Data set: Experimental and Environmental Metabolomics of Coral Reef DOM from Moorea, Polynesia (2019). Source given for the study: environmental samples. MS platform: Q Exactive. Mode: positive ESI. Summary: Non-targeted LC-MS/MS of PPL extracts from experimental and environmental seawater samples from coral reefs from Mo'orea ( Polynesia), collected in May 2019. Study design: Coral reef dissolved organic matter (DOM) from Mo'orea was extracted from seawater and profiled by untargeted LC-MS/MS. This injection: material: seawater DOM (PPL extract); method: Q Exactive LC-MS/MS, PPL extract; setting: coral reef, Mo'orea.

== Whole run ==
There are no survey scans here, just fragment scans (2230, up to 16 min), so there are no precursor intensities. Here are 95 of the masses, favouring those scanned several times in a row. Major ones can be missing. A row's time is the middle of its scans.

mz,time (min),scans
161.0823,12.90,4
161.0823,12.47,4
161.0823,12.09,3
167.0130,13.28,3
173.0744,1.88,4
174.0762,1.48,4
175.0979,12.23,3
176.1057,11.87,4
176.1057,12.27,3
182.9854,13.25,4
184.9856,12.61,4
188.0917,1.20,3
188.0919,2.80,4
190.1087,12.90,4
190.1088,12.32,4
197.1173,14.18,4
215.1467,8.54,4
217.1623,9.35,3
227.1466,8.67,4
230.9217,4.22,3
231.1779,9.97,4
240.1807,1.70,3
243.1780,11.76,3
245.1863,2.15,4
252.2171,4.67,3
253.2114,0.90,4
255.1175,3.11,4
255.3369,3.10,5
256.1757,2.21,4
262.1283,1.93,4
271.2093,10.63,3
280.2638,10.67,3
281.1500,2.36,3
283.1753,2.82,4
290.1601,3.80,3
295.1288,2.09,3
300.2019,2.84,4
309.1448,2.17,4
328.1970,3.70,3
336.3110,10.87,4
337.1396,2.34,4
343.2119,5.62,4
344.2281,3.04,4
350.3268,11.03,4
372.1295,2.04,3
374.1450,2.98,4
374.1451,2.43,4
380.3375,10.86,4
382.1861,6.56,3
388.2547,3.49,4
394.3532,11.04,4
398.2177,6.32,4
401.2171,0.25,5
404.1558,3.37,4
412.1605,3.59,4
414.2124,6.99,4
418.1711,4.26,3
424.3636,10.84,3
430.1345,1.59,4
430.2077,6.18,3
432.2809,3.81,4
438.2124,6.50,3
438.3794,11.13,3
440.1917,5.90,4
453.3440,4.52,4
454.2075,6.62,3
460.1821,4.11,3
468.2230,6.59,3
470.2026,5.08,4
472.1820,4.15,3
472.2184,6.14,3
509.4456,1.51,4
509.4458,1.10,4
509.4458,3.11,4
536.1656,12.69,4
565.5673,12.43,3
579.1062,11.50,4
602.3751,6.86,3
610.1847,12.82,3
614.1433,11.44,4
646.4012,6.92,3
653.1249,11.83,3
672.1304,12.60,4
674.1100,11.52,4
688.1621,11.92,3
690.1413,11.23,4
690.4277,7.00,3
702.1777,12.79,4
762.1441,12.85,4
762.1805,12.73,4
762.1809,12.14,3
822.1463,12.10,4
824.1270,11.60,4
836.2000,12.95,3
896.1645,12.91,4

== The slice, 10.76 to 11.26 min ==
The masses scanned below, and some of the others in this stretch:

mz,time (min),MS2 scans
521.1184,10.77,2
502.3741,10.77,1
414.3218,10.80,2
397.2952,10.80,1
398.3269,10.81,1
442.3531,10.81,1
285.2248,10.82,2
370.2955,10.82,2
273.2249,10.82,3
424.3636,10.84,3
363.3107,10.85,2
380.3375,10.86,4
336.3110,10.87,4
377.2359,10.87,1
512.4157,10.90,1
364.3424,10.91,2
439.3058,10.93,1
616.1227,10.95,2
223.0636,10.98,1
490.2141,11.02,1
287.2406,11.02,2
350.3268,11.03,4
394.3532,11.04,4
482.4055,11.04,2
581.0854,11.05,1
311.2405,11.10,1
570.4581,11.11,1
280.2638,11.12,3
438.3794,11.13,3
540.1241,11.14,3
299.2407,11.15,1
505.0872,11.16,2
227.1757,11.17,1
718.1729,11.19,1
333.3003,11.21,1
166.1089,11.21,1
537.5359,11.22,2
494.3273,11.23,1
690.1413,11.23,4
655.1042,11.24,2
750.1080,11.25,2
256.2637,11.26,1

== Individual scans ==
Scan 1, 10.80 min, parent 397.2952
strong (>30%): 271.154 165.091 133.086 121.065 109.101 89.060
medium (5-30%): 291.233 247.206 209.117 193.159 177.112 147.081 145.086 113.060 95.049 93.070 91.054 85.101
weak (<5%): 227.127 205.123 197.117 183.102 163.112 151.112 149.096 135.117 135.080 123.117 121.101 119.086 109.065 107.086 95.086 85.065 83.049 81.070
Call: Ion formula C23H41O5+; adduct and structure open.
Annotated peaks: m/z 81.070 C6H9+ | m/z 83.049 C5H7O+ | m/z 85.065 C5H9O+ | m/z 85.101 C6H13+ | m/z 91.054 C7H7+ | m/z 93.070 C7H9+ | m/z 95.049 C6H7O+ | m/z 95.086 C7H11+ | m/z 107.086 C8H11+ | m/z 109.101 C8H13+ | m/z 113.060 C6H9O2+ | m/z 121.065 C8H9O+ | m/z 121.101 C9H13+ | m/z 145.086 C7H13O3+ | m/z 147.081 C10H11O+ | m/z 163.112 C11H15O+ | m/z 165.091 C10H13O2+ | m/z 183.102 C10H15O3+ | m/z 193.159 C13H21O+ | m/z 197.117 C11H17O3+ | m/z 209.117 C12H17O3+ (loss of C11H24O2) | m/z 247.206 C17H27O+ (loss of C6H14O4) | m/z 271.154 C14H23O5+ (loss of C9H18) | m/z 291.233 C19H31O2+ (loss of C4H10O3)

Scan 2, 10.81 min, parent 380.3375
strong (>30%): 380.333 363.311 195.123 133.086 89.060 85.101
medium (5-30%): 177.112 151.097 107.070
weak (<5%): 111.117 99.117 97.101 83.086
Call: [M+NH4]+ of C20H42O5; probably 3,6,9,12-Tetraoxatetracosan-1-ol, CCCCCCCCCCCCOCCOCCOCCOCCO or a near isomer. Likely class: Organooxygen compounds.
Annotated peaks: m/z 85.101 C6H13+ | m/z 107.070 C4H11O3+ | m/z 151.097 C6H15O4+ | m/z 195.123 C8H19O5+ (loss of C12H27N) | m/z 363.311 C20H43O5+ (loss of NH3)

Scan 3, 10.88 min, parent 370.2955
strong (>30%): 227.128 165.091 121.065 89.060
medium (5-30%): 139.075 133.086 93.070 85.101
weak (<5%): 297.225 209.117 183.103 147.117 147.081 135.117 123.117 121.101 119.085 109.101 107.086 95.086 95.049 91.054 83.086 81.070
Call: Ion C21H40NO4+, likely [M+NH4]+ of C21H36O4; structure open.
Candidates for C21H36O4 [M+NH4]+, with the chance of each: 0.29 CCCCCCC(C)(C)c1ccc(OCCOCCOCCO)cc1 | 0.71 other
Annotated peaks: m/z 85.101 C6H13+ | m/z 91.054 C7H7+ | m/z 93.070 C7H9+ | m/z 95.049 C6H7O+ | m/z 95.086 C7H11+ | m/z 121.065 C8H9O+ | m/z 139.075 C8H11O2+ | m/z 147.081 C10H11O+ | m/z 165.091 C10H13O2+ | m/z 227.128 C12H19O4+ (loss of C9H21N)

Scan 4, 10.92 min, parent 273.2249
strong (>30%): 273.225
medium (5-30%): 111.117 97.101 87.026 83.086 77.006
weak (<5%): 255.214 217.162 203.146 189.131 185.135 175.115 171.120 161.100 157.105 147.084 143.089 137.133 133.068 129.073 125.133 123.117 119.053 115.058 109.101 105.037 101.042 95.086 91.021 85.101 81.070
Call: Ion C16H33OS+, likely [M+H]+ of C16H32OS; structure open.
Annotated peaks: m/z 77.006 C2H5OS+ (loss of C14H28) | m/z 81.070 C6H9+ | m/z 83.086 C6H11+ (loss of C10H22OS) | m/z 85.101 C6H13+ (loss of C10H20OS) | m/z 87.026 C4H7S+ (loss of C12H26O) | m/z 91.021 C3H7OS+ (loss of C13H26) | m/z 95.086 C7H11+ | m/z 97.101 C7H13+ (loss of C9H20OS) | m/z 101.042 C5H9S+ (loss of C11H24O) | m/z 105.037 C4H9OS+ (loss of C12H24) | m/z 109.101 C8H13+ | m/z 111.117 C8H15+ (loss of C8H18OS) | m/z 115.058 C6H11S+ (loss of C10H22O) | m/z 119.053 C5H11OS+ (loss of C11H22) | m/z 123.117 C9H15+ | m/z 125.133 C9H17+ (loss of C7H16OS) | m/z 129.073 C7H13S+ (loss of C9H20O) | m/z 133.068 C6H13OS+ (loss of C10H20) | m/z 143.089 C8H15S+ (loss of C8H18O) | m/z 147.084 C7H15OS+ (loss of C9H18) | m/z 157.105 C9H17S+ (loss of C7H16O) | m/z 161.100 C8H17OS+ (loss of C8H16) | m/z 171.120 C10H19S+ (loss of C6H14O) | m/z 175.115 C9H19OS+ (loss of C7H14) | m/z 185.135 C11H21S+ (loss of C5H12O) | m/z 189.131 C10H21OS+ (loss of C6H12) | m/z 203.146 C11H23OS+ (loss of C5H10) | m/z 217.162 C12H25OS+ (loss of C4H8) | m/z 255.214 C16H31S+ (loss of H2O) | m/z 273.225 precursor

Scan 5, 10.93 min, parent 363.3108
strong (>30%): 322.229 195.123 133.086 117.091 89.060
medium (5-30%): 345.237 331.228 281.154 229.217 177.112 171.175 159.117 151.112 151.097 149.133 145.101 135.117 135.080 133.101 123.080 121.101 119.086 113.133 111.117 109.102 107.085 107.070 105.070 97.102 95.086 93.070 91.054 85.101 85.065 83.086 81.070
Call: Elutes with scan 2, and together they fit one molecule, C20H42O5, as [M+NH4]+ there and [M+H]+ here. So this ion is probably C20H43O5+.
Annotated peaks: m/z 81.070 C6H9+ | m/z 83.086 C6H11+ | m/z 85.065 C5H9O+ | m/z 85.101 C6H13+ | m/z 91.054 C7H7+ | m/z 93.070 C7H9+ | m/z 95.086 C7H11+ | m/z 97.102 C7H13+ | m/z 105.070 C8H9+ | m/z 107.070 C4H11O3+ | m/z 107.085 C8H11+ | m/z 109.102 C8H13+ | m/z 111.117 C8H15+ | m/z 113.133 C8H17+ | m/z 117.091 C6H13O2+ | m/z 119.086 C9H11+ | m/z 121.101 C9H13+ | m/z 123.080 C8H11O+ | m/z 133.101 C10H13+ | m/z 135.080 C9H11O+ | m/z 135.117 C10H15+ | m/z 145.101 C11H13+ | m/z 149.133 C11H17+ | m/z 151.097 C6H15O4+ | m/z 151.112 C10H15O+ | m/z 159.117 C12H15+ | m/z 171.175 C11H23O+ (loss of C9H20O4) | m/z 195.123 C8H19O5+ (loss of C12H24) | m/z 229.217 C14H29O2+ (loss of C6H14O3)

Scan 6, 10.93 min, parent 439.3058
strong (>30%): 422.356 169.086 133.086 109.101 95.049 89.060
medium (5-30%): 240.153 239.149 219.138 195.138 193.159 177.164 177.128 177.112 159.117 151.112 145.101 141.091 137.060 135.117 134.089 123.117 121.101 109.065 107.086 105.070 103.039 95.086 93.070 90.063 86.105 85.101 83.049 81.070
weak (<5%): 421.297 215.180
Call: Ion formula C25H43O6+; adduct and structure open.
Annotated peaks: m/z 81.070 C6H9+ | m/z 83.049 C5H7O+ | m/z 85.101 C6H13+ | m/z 93.070 C7H9+ | m/z 95.049 C6H7O+ | m/z 95.086 C7H11+ | m/z 103.039 C4H7O3+ | m/z 105.070 C8H9+ | m/z 107.086 C8H11+ | m/z 109.065 C7H9O+ | m/z 109.101 C8H13+ | m/z 121.101 C9H13+ | m/z 123.117 C9H15+ | m/z 135.117 C10H15+ | m/z 137.060 C8H9O2+ | m/z 141.091 C8H13O2+ | m/z 145.101 C11H13+ | m/z 151.112 C10H15O+ | m/z 159.117 C12H15+ | m/z 169.086 C9H13O3+ | m/z 177.128 C12H17O+ | m/z 177.164 C13H21+ | m/z 193.159 C13H21O+ | m/z 195.138 C12H19O2+ | m/z 215.180 C16H23+ | m/z 219.138 C14H19O2+ | m/z 239.149 C10H23O6+

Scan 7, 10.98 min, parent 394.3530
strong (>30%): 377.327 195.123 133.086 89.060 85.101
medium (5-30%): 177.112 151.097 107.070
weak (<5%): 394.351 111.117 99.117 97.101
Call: Ion C21H48NO5+, likely [M+NH4]+ of C21H44O5; structure open. Likely class: Organooxygen compounds.
Candidates for C21H44O5 [M+NH4]+, with the chance of each: 0.13 2-[2-[2-(2-tridecoxyethoxy)ethoxy]ethoxy]ethanol, CCCCCCCCCCCCCOCCOCCOCCOCCO | 0.06 2-[2-[2-(2-tridecan-7-yloxyethoxy)ethoxy]ethoxy]ethanol, CCCCCCC(CCCCCC)OCCOCCOCCOCCO | 0.04 CCCCCCCCCCCC(C)OCCOCCOCCOCCO (in silico) | 0.77 other
Annotated peaks: m/z 85.101 C6H13+ | m/z 107.070 C4H11O3+ | m/z 151.097 C6H15O4+ | m/z 195.123 C8H19O5+ (loss of C13H29N) | m/z 377.327 C21H45O5+ (loss of NH3) | m/z 394.351 precursor

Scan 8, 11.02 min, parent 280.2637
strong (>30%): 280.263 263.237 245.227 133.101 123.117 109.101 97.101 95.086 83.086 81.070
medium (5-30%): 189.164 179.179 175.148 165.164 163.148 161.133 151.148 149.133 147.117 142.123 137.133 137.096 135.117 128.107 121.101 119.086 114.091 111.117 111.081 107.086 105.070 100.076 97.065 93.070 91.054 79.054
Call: Ion formula C18H34NO+; adduct and structure open. Likely class: Fatty Acyls.
Annotated peaks: m/z 79.054 C6H7+ | m/z 81.070 C6H9+ (loss of C12H25NO) | m/z 83.086 C6H11+ (loss of C12H23NO) | m/z 91.054 C7H7+ | m/z 93.070 C7H9+ (loss of C11H25NO) | m/z 95.086 C7H11+ (loss of C11H23NO) | m/z 97.065 C6H9O+ (loss of C12H25N) | m/z 97.101 C7H13+ (loss of C11H21NO) | m/z 100.076 C5H10NO+ (loss of C13H24) | m/z 105.070 C8H9+ | m/z 107.086 C8H11+ (loss of C10H23NO) | m/z 109.101 C8H13+ (loss of C10H21NO) | m/z 111.081 C7H11O+ (loss of C11H23N) | m/z 111.117 C8H15+ (loss of C10H19NO) | m/z 114.091 C6H12NO+ (loss of C12H22) | m/z 119.086 C9H11+ | m/z 121.101 C9H13+ (loss of C9H21NO) | m/z 123.117 C9H15+ (loss of C9H19NO) | m/z 128.107 C7H14NO+ (loss of C11H20) | m/z 133.101 C10H13+ | m/z 135.117 C10H15+ (loss of C8H19NO) | m/z 137.096 C9H13O+ (loss of C9H21N) | m/z 137.133 C10H17+ (loss of C8H17NO) | m/z 142.123 C8H16NO+ (loss of C10H18) | m/z 147.117 C11H15+ | m/z 149.133 C11H17+ (loss of C7H17NO) | m/z 151.148 C11H19+ (loss of C7H15NO) | m/z 163.148 C12H19+ (loss of C6H15NO) | m/z 165.164 C12H21+ (loss of C6H13NO) | m/z 179.179 C13H23+ (loss of C5H11NO) | m/z 245.227 C18H29+ (loss of H2O + NH3) | m/z 263.237 C18H31O+ (loss of NH3) | m/z 280.263 precursor

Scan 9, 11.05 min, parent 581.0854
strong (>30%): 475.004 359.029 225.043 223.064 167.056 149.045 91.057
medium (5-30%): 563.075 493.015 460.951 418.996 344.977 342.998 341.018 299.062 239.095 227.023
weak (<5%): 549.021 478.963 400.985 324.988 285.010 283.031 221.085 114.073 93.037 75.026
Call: Reads as siloxane background ion.

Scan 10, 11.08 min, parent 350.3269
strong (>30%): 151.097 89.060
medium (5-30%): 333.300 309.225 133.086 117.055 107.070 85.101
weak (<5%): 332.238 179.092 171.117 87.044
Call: Ion C19H44NO4+, likely [M+NH4]+ of C19H40O4; structure open.
Candidates for C19H40O4 [M+NH4]+, with the chance of each: 0.48 2-[2-(2-tridecoxyethoxy)ethoxy]ethanol, CCCCCCCCCCCCCOCCOCCOCCO | 0.52 other
Annotated peaks: m/z 85.101 C6H13+ | m/z 107.070 C4H11O3+ | m/z 117.055 C5H9O3+ | m/z 151.097 C6H15O4+ (loss of C13H29N) | m/z 333.300 C19H41O4+ (loss of NH3)

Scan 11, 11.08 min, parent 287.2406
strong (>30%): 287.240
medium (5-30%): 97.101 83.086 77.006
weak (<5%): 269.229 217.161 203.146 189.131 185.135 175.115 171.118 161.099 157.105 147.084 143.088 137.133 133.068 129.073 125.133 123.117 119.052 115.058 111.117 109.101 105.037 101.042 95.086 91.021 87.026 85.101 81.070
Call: Ion C17H35OS+, likely [M+H]+ of C17H34OS; structure open.
Annotated peaks: m/z 77.006 C2H5OS+ | m/z 81.070 C6H9+ | m/z 83.086 C6H11+ | m/z 85.101 C6H13+ | m/z 87.026 C4H7S+ | m/z 91.021 C3H7OS+ (loss of C14H28) | m/z 95.086 C7H11+ | m/z 97.101 C7H13+ (loss of C10H22OS) | m/z 101.042 C5H9S+ (loss of C12H26O) | m/z 105.037 C4H9OS+ (loss of C13H26) | m/z 109.101 C8H13+ | m/z 111.117 C8H15+ (loss of C9H20OS) | m/z 115.058 C6H11S+ (loss of C11H24O) | m/z 119.052 C5H11OS+ (loss of C12H24) | m/z 123.117 C9H15+ | m/z 125.133 C9H17+ (loss of C8H18OS) | m/z 129.073 C7H13S+ (loss of C10H22O) | m/z 133.068 C6H13OS+ (loss of C11H22) | m/z 137.133 C10H17+ | m/z 143.088 C8H15S+ (loss of C9H20O) | m/z 147.084 C7H15OS+ (loss of C10H20) | m/z 157.105 C9H17S+ (loss of C8H18O) | m/z 161.099 C8H17OS+ (loss of C9H18) | m/z 175.115 C9H19OS+ (loss of C8H16) | m/z 189.131 C10H21OS+ (loss of C7H14) | m/z 203.146 C11H23OS+ (loss of C6H12) | m/z 269.229 C17H33S+ (loss of H2O) | m/z 287.240 precursor

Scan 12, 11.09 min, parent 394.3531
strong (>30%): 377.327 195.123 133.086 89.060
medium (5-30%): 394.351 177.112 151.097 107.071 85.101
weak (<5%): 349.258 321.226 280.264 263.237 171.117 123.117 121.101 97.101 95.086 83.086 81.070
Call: Ion C21H48NO5+, likely [M+NH4]+ of C21H44O5; structure open.
Candidates for C21H44O5 [M+NH4]+, with the chance of each: 0.13 2-[2-[2-(2-tridecoxyethoxy)ethoxy]ethoxy]ethanol, CCCCCCCCCCCCCOCCOCCOCCOCCO | 0.06 2-[2-[2-(2-tridecan-7-yloxyethoxy)ethoxy]ethoxy]ethanol, CCCCCCC(CCCCCC)OCCOCCOCCOCCO | 0.04 CCCCCCCCCCCC(C)OCCOCCOCCOCCO (in silico) | 0.77 other
Annotated peaks: m/z 85.101 C6H13+ | m/z 107.071 C4H11O3+ | m/z 151.097 C6H15O4+ | m/z 195.123 C8H19O5+ (loss of C13H29N) | m/z 377.327 C21H45O5+ (loss of NH3) | m/z 394.351 precursor

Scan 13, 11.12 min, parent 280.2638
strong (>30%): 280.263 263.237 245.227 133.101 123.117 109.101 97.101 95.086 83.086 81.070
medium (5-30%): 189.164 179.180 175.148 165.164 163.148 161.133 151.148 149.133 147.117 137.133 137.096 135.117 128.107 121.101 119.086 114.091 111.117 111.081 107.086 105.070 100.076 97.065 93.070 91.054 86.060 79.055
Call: Ion formula C18H34NO+; adduct and structure open.
Annotated peaks: m/z 79.055 C6H7+ | m/z 81.070 C6H9+ (loss of C12H25NO) | m/z 83.086 C6H11+ (loss of C12H23NO) | m/z 86.060 C4H8NO+ (loss of C14H26) | m/z 91.054 C7H7+ | m/z 93.070 C7H9+ (loss of C11H25NO) | m/z 95.086 C7H11+ (loss of C11H23NO) | m/z 97.065 C6H9O+ (loss of C12H25N) | m/z 97.101 C7H13+ (loss of C11H21NO) | m/z 100.076 C5H10NO+ (loss of C13H24) | m/z 105.070 C8H9+ | m/z 107.086 C8H11+ (loss of C10H23NO) | m/z 109.101 C8H13+ (loss of C10H21NO) | m/z 111.081 C7H11O+ (loss of C11H23N) | m/z 111.117 C8H15+ (loss of C10H19NO) | m/z 114.091 C6H12NO+ (loss of C12H22) | m/z 119.086 C9H11+ | m/z 121.101 C9H13+ (loss of C9H21NO) | m/z 123.117 C9H15+ (loss of C9H19NO) | m/z 128.107 C7H14NO+ (loss of C11H20) | m/z 133.101 C10H13+ | m/z 135.117 C10H15+ (loss of C8H19NO) | m/z 137.096 C9H13O+ (loss of C9H21N) | m/z 137.133 C10H17+ (loss of C8H17NO) | m/z 147.117 C11H15+ | m/z 149.133 C11H17+ (loss of C7H17NO) | m/z 151.148 C11H19+ (loss of C7H15NO) | m/z 163.148 C12H19+ (loss of C6H15NO) | m/z 165.164 C12H21+ (loss of C6H13NO) | m/z 179.180 C13H23+ (loss of C5H11NO) | m/z 245.227 C18H29+ (loss of H2O + NH3) | m/z 263.237 C18H31O+ (loss of NH3) | m/z 280.263 precursor

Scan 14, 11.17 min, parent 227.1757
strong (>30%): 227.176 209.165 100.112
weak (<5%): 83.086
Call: Ion formula C12H23N2O2+; adduct and structure open.
Annotated peaks: m/z 100.112 C6H14N+ (loss of C6H9NO2) | m/z 209.165 C12H21N2O+ (loss of H2O) | m/z 227.176 precursor

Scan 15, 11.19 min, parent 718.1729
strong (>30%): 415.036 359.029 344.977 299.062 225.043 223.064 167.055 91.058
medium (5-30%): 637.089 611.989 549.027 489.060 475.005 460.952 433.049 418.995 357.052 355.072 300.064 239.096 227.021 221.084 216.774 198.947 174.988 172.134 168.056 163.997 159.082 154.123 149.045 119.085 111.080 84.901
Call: Reads as siloxane background ion.

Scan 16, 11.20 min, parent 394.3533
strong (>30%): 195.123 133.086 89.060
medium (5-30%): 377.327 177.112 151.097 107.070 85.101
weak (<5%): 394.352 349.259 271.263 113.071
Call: Ion C21H48NO5+, likely [M+NH4]+ of C21H44O5; structure open.
Candidates for C21H44O5 [M+NH4]+, with the chance of each: 0.13 2-[2-[2-(2-tridecoxyethoxy)ethoxy]ethoxy]ethanol, CCCCCCCCCCCCCOCCOCCOCCOCCO | 0.06 2-[2-[2-(2-tridecan-7-yloxyethoxy)ethoxy]ethoxy]ethanol, CCCCCCC(CCCCCC)OCCOCCOCCOCCO | 0.04 CCCCCCCCCCCC(C)OCCOCCOCCOCCO (in silico) | 0.77 other
Annotated peaks: m/z 85.101 C6H13+ | m/z 107.070 C4H11O3+ | m/z 151.097 C6H15O4+ | m/z 195.123 C8H19O5+ (loss of C13H29N) | m/z 377.327 C21H45O5+ (loss of NH3) | m/z 394.352 precursor

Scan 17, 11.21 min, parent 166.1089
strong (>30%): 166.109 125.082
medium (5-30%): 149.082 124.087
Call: Ion formula C7H12N5+; adduct and structure open.
Annotated peaks: m/z 124.087 C6H10N3+ (loss of CH2N2) | m/z 125.082 C5H9N4+ (loss of C2H3N) | m/z 149.082 C7H9N4+ (loss of NH3) | m/z 166.109 precursor

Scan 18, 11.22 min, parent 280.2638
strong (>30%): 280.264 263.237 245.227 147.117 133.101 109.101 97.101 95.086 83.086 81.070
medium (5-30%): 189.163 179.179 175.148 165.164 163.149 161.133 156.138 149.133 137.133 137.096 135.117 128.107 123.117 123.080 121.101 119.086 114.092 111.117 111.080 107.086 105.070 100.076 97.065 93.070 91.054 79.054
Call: Ion formula C18H34NO+; adduct and structure open.
Annotated peaks: m/z 79.054 C6H7+ | m/z 81.070 C6H9+ (loss of C12H25NO) | m/z 83.086 C6H11+ (loss of C12H23NO) | m/z 91.054 C7H7+ | m/z 93.070 C7H9+ (loss of C11H25NO) | m/z 95.086 C7H11+ (loss of C11H23NO) | m/z 97.065 C6H9O+ (loss of C12H25N) | m/z 97.101 C7H13+ (loss of C11H21NO) | m/z 100.076 C5H10NO+ (loss of C13H24) | m/z 105.070 C8H9+ | m/z 107.086 C8H11+ (loss of C10H23NO) | m/z 109.101 C8H13+ (loss of C10H21NO) | m/z 111.080 C7H11O+ (loss of C11H23N) | m/z 111.117 C8H15+ (loss of C10H19NO) | m/z 114.092 C6H12NO+ (loss of C12H22) | m/z 119.086 C9H11+ | m/z 121.101 C9H13+ (loss of C9H21NO) | m/z 123.080 C8H11O+ (loss of C10H23N) | m/z 123.117 C9H15+ (loss of C9H19NO) | m/z 128.107 C7H14NO+ (loss of C11H20) | m/z 133.101 C10H13+ | m/z 135.117 C10H15+ (loss of C8H19NO) | m/z 137.096 C9H13O+ (loss of C9H21N) | m/z 137.133 C10H17+ (loss of C8H17NO) | m/z 147.117 C11H15+ | m/z 149.133 C11H17+ (loss of C7H17NO) | m/z 156.138 C9H18NO+ (loss of C9H16) | m/z 163.149 C12H19+ (loss of C6H15NO) | m/z 165.164 C12H21+ (loss of C6H13NO) | m/z 179.179 C13H23+ (loss of C5H11NO) | m/z 245.227 C18H29+ (loss of H2O + NH3) | m/z 263.237 C18H31O+ (loss of NH3) | m/z 280.264 precursor

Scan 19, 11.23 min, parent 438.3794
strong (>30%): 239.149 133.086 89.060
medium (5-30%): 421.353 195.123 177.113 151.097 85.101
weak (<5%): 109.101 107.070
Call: Ion C23H52NO6+, likely [M+NH4]+ of C23H48O6; structure open.
Annotated peaks: m/z 85.101 C6H13+ | m/z 109.101 C8H13+ | m/z 151.097 C6H15O4+ | m/z 195.123 C8H19O5+ | m/z 239.149 C10H23O6+ (loss of C13H29N) | m/z 421.353 C23H49O6+ (loss of NH3)

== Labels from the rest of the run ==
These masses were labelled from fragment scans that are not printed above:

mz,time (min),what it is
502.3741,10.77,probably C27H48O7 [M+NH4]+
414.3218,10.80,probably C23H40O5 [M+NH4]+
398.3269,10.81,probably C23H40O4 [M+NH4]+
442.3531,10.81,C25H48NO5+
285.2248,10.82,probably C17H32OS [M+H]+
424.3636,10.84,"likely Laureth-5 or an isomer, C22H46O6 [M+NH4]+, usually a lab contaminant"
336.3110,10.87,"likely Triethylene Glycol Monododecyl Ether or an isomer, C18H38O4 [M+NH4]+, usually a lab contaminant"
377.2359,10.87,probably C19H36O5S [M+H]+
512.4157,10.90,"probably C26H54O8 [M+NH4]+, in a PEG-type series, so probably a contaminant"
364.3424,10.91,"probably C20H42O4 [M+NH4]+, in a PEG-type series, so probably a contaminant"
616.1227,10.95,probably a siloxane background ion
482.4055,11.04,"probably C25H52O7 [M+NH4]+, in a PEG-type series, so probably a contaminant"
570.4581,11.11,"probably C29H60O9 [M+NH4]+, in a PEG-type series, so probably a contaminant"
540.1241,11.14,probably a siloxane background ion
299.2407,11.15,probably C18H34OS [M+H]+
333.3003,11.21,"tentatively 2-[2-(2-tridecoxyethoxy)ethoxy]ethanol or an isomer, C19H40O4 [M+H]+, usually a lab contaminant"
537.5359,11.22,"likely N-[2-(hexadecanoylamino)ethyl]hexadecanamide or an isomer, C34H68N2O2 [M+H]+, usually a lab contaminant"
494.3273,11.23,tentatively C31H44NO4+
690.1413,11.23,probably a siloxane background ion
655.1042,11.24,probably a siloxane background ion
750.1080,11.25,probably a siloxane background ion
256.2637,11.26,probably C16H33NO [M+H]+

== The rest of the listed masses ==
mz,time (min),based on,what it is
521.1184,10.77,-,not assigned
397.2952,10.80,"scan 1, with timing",probably [M+H]+ of the molecule that gives 414.3218 (C23H40O5)
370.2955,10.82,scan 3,probably C21H36O4 [M+NH4]+
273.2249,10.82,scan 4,probably C16H32OS [M+H]+
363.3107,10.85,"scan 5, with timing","probably [M+H]+ of the molecule that gives 380.3375 (likely 3,6,9,12-Tetraoxatetracosan-1-ol or an isomer), usually a lab contaminant"
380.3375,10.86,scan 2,"likely 3,6,9,12-Tetraoxatetracosan-1-ol or an isomer, C20H42O5 [M+NH4]+, usually a lab contaminant"
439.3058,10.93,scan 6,C25H43O6+
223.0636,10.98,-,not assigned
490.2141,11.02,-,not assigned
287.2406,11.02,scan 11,probably C17H34OS [M+H]+
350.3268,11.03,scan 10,"probably C19H40O4 [M+NH4]+, in a PEG-type series, so probably a contaminant"
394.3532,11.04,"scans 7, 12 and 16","probably C21H44O5 [M+NH4]+, in a PEG-type series, so probably a contaminant"
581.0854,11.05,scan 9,probably a siloxane background ion
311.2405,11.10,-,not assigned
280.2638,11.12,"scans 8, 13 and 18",C18H34NO+
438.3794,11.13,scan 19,"probably C23H48O6 [M+NH4]+, in a PEG-type series, so probably a contaminant"
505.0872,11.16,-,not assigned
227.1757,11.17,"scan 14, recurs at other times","C12H23N2O2+ (perhaps background, or a peak's tail)"
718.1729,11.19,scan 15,probably a siloxane background ion
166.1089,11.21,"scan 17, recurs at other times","C7H12N5+ (perhaps background, or a peak's tail)"

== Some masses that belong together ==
- At 10.80 min, 2 masses probably come from one molecule, C23H40O5: 414.3218 [M+NH4]+ and 397.2952 [M+H]+.
- At 10.86 min, 2 masses probably come from one molecule, likely 3,6,9,12-Tetraoxatetracosan-1-ol or an isomer (C20H42O5), usually a lab contaminant: 380.3375 [M+NH4]+ and 363.3107 [M+H]+.